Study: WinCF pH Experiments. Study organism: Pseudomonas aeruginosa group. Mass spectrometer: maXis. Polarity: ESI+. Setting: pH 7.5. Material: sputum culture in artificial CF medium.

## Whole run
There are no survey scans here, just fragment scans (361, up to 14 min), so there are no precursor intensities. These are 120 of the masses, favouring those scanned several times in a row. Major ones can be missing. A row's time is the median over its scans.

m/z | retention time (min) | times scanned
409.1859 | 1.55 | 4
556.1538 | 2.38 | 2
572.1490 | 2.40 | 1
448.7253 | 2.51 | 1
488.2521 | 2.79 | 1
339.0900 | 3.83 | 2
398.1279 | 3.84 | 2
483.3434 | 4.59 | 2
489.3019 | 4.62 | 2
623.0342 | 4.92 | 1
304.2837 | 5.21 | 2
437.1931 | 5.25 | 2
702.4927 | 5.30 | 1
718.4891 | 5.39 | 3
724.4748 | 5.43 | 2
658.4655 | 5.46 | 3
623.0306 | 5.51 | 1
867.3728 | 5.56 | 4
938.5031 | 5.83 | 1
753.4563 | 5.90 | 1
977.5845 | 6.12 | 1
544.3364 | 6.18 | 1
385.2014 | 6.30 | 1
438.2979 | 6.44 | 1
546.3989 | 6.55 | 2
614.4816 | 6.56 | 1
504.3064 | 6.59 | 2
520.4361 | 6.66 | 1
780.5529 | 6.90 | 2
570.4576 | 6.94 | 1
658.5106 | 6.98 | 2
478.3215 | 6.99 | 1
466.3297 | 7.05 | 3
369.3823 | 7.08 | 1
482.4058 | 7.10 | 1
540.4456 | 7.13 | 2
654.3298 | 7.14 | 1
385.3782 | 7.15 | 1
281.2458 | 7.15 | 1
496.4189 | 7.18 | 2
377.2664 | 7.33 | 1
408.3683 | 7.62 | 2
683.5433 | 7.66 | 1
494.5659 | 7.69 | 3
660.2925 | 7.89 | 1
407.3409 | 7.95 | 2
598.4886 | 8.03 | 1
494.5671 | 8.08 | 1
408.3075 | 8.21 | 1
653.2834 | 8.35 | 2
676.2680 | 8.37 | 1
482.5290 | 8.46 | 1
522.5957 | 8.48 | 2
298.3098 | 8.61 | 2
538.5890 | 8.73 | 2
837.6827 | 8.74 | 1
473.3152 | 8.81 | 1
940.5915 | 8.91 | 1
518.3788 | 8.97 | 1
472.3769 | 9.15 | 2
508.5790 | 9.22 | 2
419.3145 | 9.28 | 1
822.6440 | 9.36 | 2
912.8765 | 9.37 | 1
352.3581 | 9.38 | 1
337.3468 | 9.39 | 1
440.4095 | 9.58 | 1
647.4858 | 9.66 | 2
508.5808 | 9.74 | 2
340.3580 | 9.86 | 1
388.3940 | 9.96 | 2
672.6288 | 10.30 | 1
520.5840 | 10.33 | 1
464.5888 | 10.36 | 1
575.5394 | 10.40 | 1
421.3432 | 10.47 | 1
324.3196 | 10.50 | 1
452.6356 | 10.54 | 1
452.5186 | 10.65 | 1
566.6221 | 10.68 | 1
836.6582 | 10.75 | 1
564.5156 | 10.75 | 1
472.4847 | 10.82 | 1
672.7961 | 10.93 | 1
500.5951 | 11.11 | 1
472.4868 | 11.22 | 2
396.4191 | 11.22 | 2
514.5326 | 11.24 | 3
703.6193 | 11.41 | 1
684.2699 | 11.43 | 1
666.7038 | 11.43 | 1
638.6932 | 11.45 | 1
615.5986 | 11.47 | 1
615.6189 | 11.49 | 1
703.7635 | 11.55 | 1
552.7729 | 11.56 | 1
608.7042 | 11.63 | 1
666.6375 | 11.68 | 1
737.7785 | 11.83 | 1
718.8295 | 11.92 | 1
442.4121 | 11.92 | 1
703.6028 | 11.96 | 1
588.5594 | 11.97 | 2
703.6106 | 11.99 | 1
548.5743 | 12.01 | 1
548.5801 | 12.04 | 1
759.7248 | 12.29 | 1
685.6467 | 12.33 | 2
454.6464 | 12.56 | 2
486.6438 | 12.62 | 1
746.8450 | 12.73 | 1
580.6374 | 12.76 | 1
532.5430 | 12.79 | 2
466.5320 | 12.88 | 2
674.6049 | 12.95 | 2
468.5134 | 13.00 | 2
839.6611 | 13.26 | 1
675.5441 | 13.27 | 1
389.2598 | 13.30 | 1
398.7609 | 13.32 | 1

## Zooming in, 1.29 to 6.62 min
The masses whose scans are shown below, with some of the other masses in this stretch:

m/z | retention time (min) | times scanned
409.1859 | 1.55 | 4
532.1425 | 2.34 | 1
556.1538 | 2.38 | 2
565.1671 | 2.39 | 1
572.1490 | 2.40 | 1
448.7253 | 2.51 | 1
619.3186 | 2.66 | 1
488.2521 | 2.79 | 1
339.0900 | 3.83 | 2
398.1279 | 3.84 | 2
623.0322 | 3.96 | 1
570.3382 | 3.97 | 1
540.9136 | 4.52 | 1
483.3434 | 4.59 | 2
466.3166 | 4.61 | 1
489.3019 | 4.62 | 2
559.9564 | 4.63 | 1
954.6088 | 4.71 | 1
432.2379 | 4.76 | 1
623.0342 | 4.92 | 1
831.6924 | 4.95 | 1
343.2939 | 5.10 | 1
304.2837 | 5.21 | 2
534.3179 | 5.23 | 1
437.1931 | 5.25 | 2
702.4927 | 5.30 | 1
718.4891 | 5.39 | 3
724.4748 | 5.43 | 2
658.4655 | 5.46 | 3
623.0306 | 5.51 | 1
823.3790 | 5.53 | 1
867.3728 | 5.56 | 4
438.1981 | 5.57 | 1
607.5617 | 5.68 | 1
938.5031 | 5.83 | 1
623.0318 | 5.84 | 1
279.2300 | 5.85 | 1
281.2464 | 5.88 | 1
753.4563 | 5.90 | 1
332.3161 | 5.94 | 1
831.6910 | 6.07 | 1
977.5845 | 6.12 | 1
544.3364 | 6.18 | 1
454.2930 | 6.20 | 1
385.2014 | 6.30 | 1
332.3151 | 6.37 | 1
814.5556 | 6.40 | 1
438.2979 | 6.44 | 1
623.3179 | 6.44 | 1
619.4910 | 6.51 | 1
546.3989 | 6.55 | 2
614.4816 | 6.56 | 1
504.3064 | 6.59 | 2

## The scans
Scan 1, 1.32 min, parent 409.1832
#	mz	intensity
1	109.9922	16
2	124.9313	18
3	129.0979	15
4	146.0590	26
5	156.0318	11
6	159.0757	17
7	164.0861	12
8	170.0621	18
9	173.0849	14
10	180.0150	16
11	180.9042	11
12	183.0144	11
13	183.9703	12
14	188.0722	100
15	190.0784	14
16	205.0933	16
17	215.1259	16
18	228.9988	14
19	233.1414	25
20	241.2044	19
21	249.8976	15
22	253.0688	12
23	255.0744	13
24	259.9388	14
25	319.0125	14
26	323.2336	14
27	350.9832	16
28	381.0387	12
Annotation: Best ion formula, uncertain: C19H30NaO8+. This spectrum alone may not be enough to confirm it. Much of the strong signal is not assigned to this ion.

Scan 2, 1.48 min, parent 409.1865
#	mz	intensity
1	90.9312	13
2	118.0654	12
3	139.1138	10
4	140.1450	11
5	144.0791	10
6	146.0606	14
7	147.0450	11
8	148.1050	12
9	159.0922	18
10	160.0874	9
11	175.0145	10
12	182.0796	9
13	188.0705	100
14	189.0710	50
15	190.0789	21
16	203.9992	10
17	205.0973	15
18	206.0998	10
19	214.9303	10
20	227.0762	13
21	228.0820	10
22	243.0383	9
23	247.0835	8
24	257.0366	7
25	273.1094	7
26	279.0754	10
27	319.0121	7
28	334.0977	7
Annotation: Ion C22H25N4O4+, likely [M+H]+ of C22H24N4O4; structure open. (p = 0.87).
Fragment ions: 118.0654 C8H8N+ | 146.0606 C9H8NO+ | 147.0450 C9H7O2+ | 159.0922 C10H11N2+ | 160.0874 C9H10N3+ | 188.0705 C11H10NO2+ | 205.0973 C11H13N2O2+ | 227.0762 C8H11N4O4+ loss of C14H14 | 228.0820 C17H10N+ loss of C5H15N3O4 | 243.0383 C12H7N2O4+ loss of C10H18N2 | 279.0754 C16H11N2O3+ loss of C6H14N2O

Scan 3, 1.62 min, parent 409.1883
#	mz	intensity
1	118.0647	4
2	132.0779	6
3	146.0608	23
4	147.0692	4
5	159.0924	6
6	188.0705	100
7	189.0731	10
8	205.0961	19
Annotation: The ion is C22H25N4O4+. (p = 0.99). Class: Indoles and derivatives.
Fragment ions: 118.0647 C8H8N+ | 146.0608 C9H8NO+ | 159.0924 C10H11N2+ | 188.0705 C11H10NO2+ | 205.0961 C11H13N2O2+

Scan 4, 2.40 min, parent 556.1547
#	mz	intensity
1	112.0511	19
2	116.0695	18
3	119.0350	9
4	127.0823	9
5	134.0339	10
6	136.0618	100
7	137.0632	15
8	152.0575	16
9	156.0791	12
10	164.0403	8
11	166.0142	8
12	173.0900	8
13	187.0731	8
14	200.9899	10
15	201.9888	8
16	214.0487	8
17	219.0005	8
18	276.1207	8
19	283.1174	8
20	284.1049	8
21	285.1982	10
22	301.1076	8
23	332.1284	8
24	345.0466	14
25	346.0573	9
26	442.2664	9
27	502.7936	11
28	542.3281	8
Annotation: Best ion formula, uncertain: C20H27N7O10P+. This scan alone may not settle the call. (p = 0.63).
Chance of each structure for C20H26N7O10P [M+H]+: Cc1cn(C2CC(OP(=O)(O)OCC3OC(n4cnc5c(N)ncnc54)CC3O)C(CO)O2)c(=O)[nH]c1=O, p=0.21 | Cc1cn(C2CC(O)C(COP(=O)(O)OCC3OC(n4cnc5c(N)ncnc54)CC3O)O2)c(=O)[nH]c1=O, p=0.03 | Cc1cn(C2CC(O)C(COP(=O)(O)OC3CC(n4cnc5c(N)ncnc54)OC3CO)O2)c(=O)[nH]c1=O, p=0.03 | other, p=0.73
Fragment ions: 116.0695 C5H10NO2+ | 119.0350 C5H3N4+ | 134.0339 C6H4N3O+ | 136.0618 C5H6N5+ | 156.0791 C4H15NO3P+ | 166.0142 C7H4NO4+ | 201.9888 C6H5NO5P+

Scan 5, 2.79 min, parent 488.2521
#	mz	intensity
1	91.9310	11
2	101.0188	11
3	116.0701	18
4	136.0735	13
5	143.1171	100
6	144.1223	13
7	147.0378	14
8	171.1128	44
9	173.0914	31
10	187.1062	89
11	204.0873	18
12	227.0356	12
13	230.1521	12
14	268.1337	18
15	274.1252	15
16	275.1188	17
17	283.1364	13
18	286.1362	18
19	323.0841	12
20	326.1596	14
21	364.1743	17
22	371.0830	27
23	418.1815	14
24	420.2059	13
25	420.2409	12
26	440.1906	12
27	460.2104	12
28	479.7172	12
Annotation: Low-mass fragments fit 173.0914 C7H13N2O3+, 116.0701 C5H10NO2+. No confident formula. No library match.

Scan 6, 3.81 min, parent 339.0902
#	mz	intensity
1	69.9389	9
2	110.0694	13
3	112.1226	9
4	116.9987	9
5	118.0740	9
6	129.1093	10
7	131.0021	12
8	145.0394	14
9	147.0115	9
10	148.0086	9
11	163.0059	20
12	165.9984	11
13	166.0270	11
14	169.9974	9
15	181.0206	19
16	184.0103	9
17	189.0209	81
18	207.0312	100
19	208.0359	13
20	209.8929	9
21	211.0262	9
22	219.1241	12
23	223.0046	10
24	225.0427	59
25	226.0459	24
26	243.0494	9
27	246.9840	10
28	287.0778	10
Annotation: Likely siloxane background ion. This scan alone may not settle the call. (p = 0.93)

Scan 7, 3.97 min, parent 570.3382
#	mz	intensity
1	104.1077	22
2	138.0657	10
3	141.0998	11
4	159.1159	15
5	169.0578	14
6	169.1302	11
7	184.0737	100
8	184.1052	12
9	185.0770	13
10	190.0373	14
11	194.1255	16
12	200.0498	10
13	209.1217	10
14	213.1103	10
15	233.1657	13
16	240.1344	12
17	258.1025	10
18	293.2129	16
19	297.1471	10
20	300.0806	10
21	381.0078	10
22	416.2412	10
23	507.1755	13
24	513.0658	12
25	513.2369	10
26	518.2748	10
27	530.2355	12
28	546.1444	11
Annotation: Low-mass fragments fit 159.1159 C12H15+, 138.0657 C6H8N3O+, 104.1077 C5H14NO+. No confident formula. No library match.

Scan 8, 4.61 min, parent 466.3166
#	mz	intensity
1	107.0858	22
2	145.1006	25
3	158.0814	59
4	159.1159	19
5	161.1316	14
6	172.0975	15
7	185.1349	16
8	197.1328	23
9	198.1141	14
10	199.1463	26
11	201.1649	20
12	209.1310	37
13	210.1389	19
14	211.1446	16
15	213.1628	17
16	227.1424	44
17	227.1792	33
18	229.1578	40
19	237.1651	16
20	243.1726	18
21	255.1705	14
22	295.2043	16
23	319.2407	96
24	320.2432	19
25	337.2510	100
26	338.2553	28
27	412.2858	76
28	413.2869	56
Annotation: [M+H]+ of C26H43NO6. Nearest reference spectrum glycocholic acid, CC(CCC(=O)NCC(=O)O)C1CCC2C3C(O)CC4CC(O)CCC4(C)C3CC(O)C12C; the fit is partial, so an isomer is as likely. Belongs to Steroids and steroid derivatives.
Fragment ions: 107.0858 C8H11+ | 145.1006 C11H13+ | 158.0814 C7H12NO3+ | 159.1159 C12H15+ | 161.1316 C12H17+ | 197.1328 C15H17+ | 201.1649 C15H21+ | 209.1310 C16H17+ | 210.1389 C16H18+• | 213.1628 C16H21+ | 227.1424 C16H19O+ | 227.1792 C17H23+ | 229.1578 C16H21O+ | 237.1651 C18H21+ | 243.1726 C17H23O+ | 319.2407 C24H31+ | 337.2510 C24H33O+ | 412.2858 C26H38NO3+ loss of 3 H2O | 413.2869 C23H41O6+ loss of C3H3N

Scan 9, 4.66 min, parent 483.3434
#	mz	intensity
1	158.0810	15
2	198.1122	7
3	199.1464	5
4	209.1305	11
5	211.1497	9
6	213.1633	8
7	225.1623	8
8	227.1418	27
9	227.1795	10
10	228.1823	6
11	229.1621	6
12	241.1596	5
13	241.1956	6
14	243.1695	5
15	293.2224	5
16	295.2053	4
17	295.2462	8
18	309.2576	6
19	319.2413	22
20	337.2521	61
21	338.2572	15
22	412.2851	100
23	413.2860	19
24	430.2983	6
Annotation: Comes out with scan 8, and together they fit one molecule, C26H43NO6, as [M+H]+ there and [M+NH4]+ here. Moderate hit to glycocholic acid, CC12C(O)CC3C(C(O)CC4CC(O)CCC43C)C1CCC2C(C)CCC(=O)NCC(=O)O; C26H43NO6 as [M+NH4]+. The formula is firmer than the structure. (Lipids and lipid-like molecules / Steroids and steroid derivatives).
Fragment ions: 158.0810 C7H12NO3+ | 198.1122 C10H16NO3+ | 213.1633 C16H21+ | 225.1623 C17H21+ | 227.1418 C16H19O+ | 227.1795 C17H23+ | 241.1596 C17H21O+ | 241.1956 C18H25+ | 243.1695 C12H23N2O3+ | 293.2224 C17H29N2O2+ loss of C9H18O4 | 309.2576 C23H33+ | 319.2413 C24H31+ | 337.2521 C24H33O+ | 412.2851 C26H38NO3+

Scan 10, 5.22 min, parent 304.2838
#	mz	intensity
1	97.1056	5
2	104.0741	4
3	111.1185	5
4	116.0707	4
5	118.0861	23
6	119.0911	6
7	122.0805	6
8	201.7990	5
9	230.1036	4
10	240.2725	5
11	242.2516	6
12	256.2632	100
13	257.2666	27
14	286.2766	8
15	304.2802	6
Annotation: Best ion formula, uncertain: C17H38NO3+. (p = 0.84).
Fragment ions: 116.0707 C5H10NO2+ | 118.0861 C5H12NO2+ loss of C12H26O | 122.0805 C4H12NO3+ loss of C13H26 | 256.2632 C16H34NO+ loss of CH4O2

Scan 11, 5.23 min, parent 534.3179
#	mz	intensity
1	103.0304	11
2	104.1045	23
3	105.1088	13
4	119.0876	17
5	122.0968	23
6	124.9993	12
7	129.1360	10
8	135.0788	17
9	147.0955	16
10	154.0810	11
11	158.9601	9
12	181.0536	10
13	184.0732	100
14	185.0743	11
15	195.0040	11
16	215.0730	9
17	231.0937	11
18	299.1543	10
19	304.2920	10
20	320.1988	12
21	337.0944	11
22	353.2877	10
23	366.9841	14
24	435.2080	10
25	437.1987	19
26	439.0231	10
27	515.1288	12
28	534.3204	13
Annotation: Best ion formula, uncertain: C26H49NO8P+.

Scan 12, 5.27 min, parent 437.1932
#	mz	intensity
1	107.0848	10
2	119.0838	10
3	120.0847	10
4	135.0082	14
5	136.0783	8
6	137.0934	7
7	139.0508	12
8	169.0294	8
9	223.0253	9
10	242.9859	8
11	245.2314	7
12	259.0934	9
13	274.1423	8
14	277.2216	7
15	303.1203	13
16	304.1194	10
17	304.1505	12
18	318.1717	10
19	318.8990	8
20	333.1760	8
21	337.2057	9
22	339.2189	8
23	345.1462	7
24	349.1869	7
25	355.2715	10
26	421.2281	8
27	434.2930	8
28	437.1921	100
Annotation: Best ion formula, uncertain: C24H30NaO6+. This scan alone may not settle the call.

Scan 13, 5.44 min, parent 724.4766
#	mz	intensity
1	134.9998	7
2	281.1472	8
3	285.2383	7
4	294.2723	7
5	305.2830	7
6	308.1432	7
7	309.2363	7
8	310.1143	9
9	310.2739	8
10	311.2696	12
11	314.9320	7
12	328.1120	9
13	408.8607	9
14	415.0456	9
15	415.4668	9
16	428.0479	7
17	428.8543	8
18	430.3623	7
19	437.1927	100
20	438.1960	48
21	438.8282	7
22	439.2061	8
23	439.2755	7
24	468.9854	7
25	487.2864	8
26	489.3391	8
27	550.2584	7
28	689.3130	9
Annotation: Best ion formula, uncertain: C41H67NNaO8+. This ion alone may not settle the call. (p = 0.74).
Fragment ions: 308.1432 C23H18N+ | 310.2739 C19H36NO2+ | 430.3623 C26H49NNaO2+ | 437.1927 C24H30NaO6+ | 439.2061 C24H32NaO6+

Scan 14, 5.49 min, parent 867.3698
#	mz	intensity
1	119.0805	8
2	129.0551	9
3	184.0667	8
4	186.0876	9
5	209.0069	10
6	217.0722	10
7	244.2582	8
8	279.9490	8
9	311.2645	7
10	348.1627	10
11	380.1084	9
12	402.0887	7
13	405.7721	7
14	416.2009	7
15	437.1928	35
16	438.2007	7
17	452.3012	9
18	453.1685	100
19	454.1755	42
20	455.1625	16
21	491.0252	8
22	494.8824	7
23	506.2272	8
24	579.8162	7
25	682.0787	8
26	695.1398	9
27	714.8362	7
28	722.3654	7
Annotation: Low-mass fragments fit 129.0551 C6H9O3+, 119.0805 C4H11N2O2+. No confident formula. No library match.

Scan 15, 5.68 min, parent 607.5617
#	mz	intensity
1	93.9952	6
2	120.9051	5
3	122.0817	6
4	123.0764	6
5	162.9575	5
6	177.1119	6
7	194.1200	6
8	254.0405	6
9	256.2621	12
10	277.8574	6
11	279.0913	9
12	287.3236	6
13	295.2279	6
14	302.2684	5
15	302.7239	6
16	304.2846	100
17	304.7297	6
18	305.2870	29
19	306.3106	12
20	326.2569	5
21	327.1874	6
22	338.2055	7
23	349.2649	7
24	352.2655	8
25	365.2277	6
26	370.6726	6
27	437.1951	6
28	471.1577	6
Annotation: The ion at 304.2846 would be the monomer if this is a proton-bound dimer. Low-mass fragments fit 122.0817 C4H12NO3+. No confident formula. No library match.

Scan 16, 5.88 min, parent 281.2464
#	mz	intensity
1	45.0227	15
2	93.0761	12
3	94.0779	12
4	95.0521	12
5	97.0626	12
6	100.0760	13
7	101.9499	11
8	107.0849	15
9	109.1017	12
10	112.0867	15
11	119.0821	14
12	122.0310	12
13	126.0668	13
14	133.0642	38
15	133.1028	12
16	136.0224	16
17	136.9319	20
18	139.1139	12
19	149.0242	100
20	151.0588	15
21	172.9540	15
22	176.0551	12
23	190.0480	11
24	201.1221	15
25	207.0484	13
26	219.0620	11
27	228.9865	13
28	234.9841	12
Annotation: Low-mass fragments fit 109.1017 C8H13+, 107.0849 C8H11+. No confident formula. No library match.

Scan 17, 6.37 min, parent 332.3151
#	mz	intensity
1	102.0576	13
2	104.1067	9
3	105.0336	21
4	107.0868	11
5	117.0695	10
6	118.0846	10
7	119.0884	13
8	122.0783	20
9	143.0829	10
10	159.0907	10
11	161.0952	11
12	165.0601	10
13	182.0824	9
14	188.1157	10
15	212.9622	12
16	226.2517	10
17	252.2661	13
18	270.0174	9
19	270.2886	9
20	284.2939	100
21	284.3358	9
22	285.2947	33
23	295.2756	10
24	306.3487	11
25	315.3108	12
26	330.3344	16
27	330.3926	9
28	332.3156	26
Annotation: Best ion formula, uncertain: C19H42NO3+. This scan alone may not settle the call.

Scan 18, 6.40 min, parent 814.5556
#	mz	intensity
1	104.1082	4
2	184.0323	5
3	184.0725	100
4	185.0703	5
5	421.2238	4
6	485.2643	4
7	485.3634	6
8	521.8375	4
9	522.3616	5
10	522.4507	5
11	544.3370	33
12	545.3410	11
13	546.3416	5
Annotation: Best ion formula, uncertain: C44H81NO10P+. (p = 0.58).
Fragment ions: 184.0725 C5H15NO4P+ | 485.2643 C25H42O7P+ | 485.3634 C31H49O4+ | 522.4507 C32H60NO4+ | 544.3370 C28H51NO7P+

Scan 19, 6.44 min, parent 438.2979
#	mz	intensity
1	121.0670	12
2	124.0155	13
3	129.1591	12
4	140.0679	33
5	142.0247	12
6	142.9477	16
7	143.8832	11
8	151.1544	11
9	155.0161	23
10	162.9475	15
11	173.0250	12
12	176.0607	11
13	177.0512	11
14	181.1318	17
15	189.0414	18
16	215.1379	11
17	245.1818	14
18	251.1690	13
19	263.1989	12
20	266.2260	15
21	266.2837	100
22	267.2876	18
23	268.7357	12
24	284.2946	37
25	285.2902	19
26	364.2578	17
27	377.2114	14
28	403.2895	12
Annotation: Best ion formula, uncertain: C21H45NO6P+.

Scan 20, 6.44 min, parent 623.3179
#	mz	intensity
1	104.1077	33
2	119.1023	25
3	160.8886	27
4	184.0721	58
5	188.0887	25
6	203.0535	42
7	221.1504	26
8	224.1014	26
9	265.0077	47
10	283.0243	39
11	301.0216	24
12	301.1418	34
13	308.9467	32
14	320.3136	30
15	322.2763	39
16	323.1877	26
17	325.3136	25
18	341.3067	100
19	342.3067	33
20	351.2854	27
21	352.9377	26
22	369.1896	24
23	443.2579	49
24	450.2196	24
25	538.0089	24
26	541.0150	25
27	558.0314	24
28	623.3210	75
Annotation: Low-mass fragments fit 104.1077 C5H14NO+. No confident formula. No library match.

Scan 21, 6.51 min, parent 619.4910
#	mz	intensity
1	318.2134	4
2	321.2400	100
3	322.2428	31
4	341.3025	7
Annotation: Best ion formula, uncertain: C36H68NaO6+. (p = 0.82).
Fragment ions: 341.3025 C21H41O3+

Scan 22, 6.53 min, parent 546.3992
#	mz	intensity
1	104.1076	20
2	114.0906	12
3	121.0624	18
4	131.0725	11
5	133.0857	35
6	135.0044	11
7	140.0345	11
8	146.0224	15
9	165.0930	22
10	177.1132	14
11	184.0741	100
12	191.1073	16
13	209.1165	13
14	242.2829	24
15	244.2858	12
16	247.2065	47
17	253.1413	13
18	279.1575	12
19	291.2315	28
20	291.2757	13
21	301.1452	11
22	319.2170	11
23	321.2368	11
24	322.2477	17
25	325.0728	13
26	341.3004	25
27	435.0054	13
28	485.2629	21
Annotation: Low-mass fragments fit 140.0345 C6H6NO3+, 104.1076 C5H14NO+. No confident formula. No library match.

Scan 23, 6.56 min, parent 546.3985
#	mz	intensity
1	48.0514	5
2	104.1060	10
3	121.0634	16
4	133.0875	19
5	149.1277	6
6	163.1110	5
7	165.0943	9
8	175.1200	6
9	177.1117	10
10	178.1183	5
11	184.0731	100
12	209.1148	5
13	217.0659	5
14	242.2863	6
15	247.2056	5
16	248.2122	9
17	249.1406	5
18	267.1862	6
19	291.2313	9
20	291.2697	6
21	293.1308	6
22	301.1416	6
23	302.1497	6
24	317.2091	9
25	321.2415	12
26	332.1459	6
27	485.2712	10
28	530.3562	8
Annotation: Low-mass fragments fit 149.1277 C6H17N2O2+, 104.1060 C5H14NO+. No confident formula. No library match.

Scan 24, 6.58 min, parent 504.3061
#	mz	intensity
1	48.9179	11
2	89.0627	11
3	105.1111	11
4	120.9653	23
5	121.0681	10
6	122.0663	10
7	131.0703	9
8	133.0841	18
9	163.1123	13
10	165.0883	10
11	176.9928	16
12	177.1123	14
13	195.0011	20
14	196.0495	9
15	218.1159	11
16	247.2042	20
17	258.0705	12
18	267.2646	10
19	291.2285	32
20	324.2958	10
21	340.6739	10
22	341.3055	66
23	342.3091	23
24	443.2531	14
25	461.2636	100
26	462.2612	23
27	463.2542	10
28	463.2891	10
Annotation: Probably LPE 18:0, C23H48NO7P, as [M+Na]+. (p = 0.77).
Fragment ions: 131.0703 C6H11O3+ | 163.1123 C11H15O+ | 165.0883 C8H14NaO2+ | 176.9928 C3H7NaO5P+ | 177.1123 C8H17O4+ | 291.2285 C17H32NaO2+ | 341.3055 C21H41O3+ loss of C2H7NNaO4P | 443.2531 C21H41NaO6P+ loss of C2H7NO | 461.2636 C21H43NaO7P+ loss of C2H5N | 462.2612 C20H42NNaO7P+ loss of C3H6

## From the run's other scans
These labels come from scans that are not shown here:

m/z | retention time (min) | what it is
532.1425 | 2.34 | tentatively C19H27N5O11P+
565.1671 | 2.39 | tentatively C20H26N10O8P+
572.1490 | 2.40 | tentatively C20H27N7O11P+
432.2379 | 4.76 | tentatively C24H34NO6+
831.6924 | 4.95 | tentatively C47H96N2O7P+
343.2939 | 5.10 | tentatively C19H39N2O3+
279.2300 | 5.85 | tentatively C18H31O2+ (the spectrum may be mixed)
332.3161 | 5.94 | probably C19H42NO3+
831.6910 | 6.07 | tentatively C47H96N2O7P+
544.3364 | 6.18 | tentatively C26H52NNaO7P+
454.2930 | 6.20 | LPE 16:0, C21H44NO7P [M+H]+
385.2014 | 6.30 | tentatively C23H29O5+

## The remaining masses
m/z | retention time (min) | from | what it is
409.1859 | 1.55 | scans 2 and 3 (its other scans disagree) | probably C22H24N4O4 [M+H]+
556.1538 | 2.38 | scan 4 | tentatively C20H27N7O10P+
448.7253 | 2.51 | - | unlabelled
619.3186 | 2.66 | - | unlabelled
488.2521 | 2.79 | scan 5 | unlabelled
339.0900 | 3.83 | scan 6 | probably a siloxane background ion
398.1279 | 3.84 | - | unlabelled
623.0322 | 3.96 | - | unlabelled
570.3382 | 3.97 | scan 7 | unlabelled
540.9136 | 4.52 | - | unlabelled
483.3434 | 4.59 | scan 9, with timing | probably [M+NH4]+ of the molecule that gives 466.3166 (tentatively glycocholic acid or an isomer)
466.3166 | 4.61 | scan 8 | tentatively glycocholic acid or an isomer, C26H43NO6 [M+H]+
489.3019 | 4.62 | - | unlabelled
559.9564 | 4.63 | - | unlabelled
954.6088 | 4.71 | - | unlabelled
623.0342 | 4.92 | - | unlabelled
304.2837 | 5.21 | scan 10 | tentatively C17H38NO3+
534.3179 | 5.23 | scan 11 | tentatively C26H49NO8P+
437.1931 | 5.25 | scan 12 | tentatively C24H30NaO6+
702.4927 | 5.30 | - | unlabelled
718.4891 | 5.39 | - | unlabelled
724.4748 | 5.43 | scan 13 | tentatively C41H67NNaO8+
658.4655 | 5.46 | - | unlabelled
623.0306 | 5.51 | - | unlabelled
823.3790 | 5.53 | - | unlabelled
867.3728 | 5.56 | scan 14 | unlabelled
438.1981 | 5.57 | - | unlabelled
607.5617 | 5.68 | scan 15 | unlabelled
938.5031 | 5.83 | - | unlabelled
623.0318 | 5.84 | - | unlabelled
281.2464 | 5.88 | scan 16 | unlabelled
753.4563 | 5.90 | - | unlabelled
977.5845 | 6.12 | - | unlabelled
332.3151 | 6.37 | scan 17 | tentatively C19H42NO3+
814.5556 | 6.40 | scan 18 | tentatively C44H81NO10P+
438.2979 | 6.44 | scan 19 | tentatively C21H45NO6P+
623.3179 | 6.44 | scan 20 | unlabelled
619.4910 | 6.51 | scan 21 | tentatively C36H68NaO6+
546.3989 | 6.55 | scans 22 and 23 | unlabelled
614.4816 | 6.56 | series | likely a PEG-type polymer or detergent, one of a series with steps of C2H4O
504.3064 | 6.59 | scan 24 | likely LPE 18:0, C23H48NO7P [M+Na]+

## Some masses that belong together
- At 4.61 min, 2 masses probably come from one molecule, tentatively glycocholic acid or an isomer (C26H43NO6): 466.3166 [M+H]+ and 483.3434 [M+NH4]+.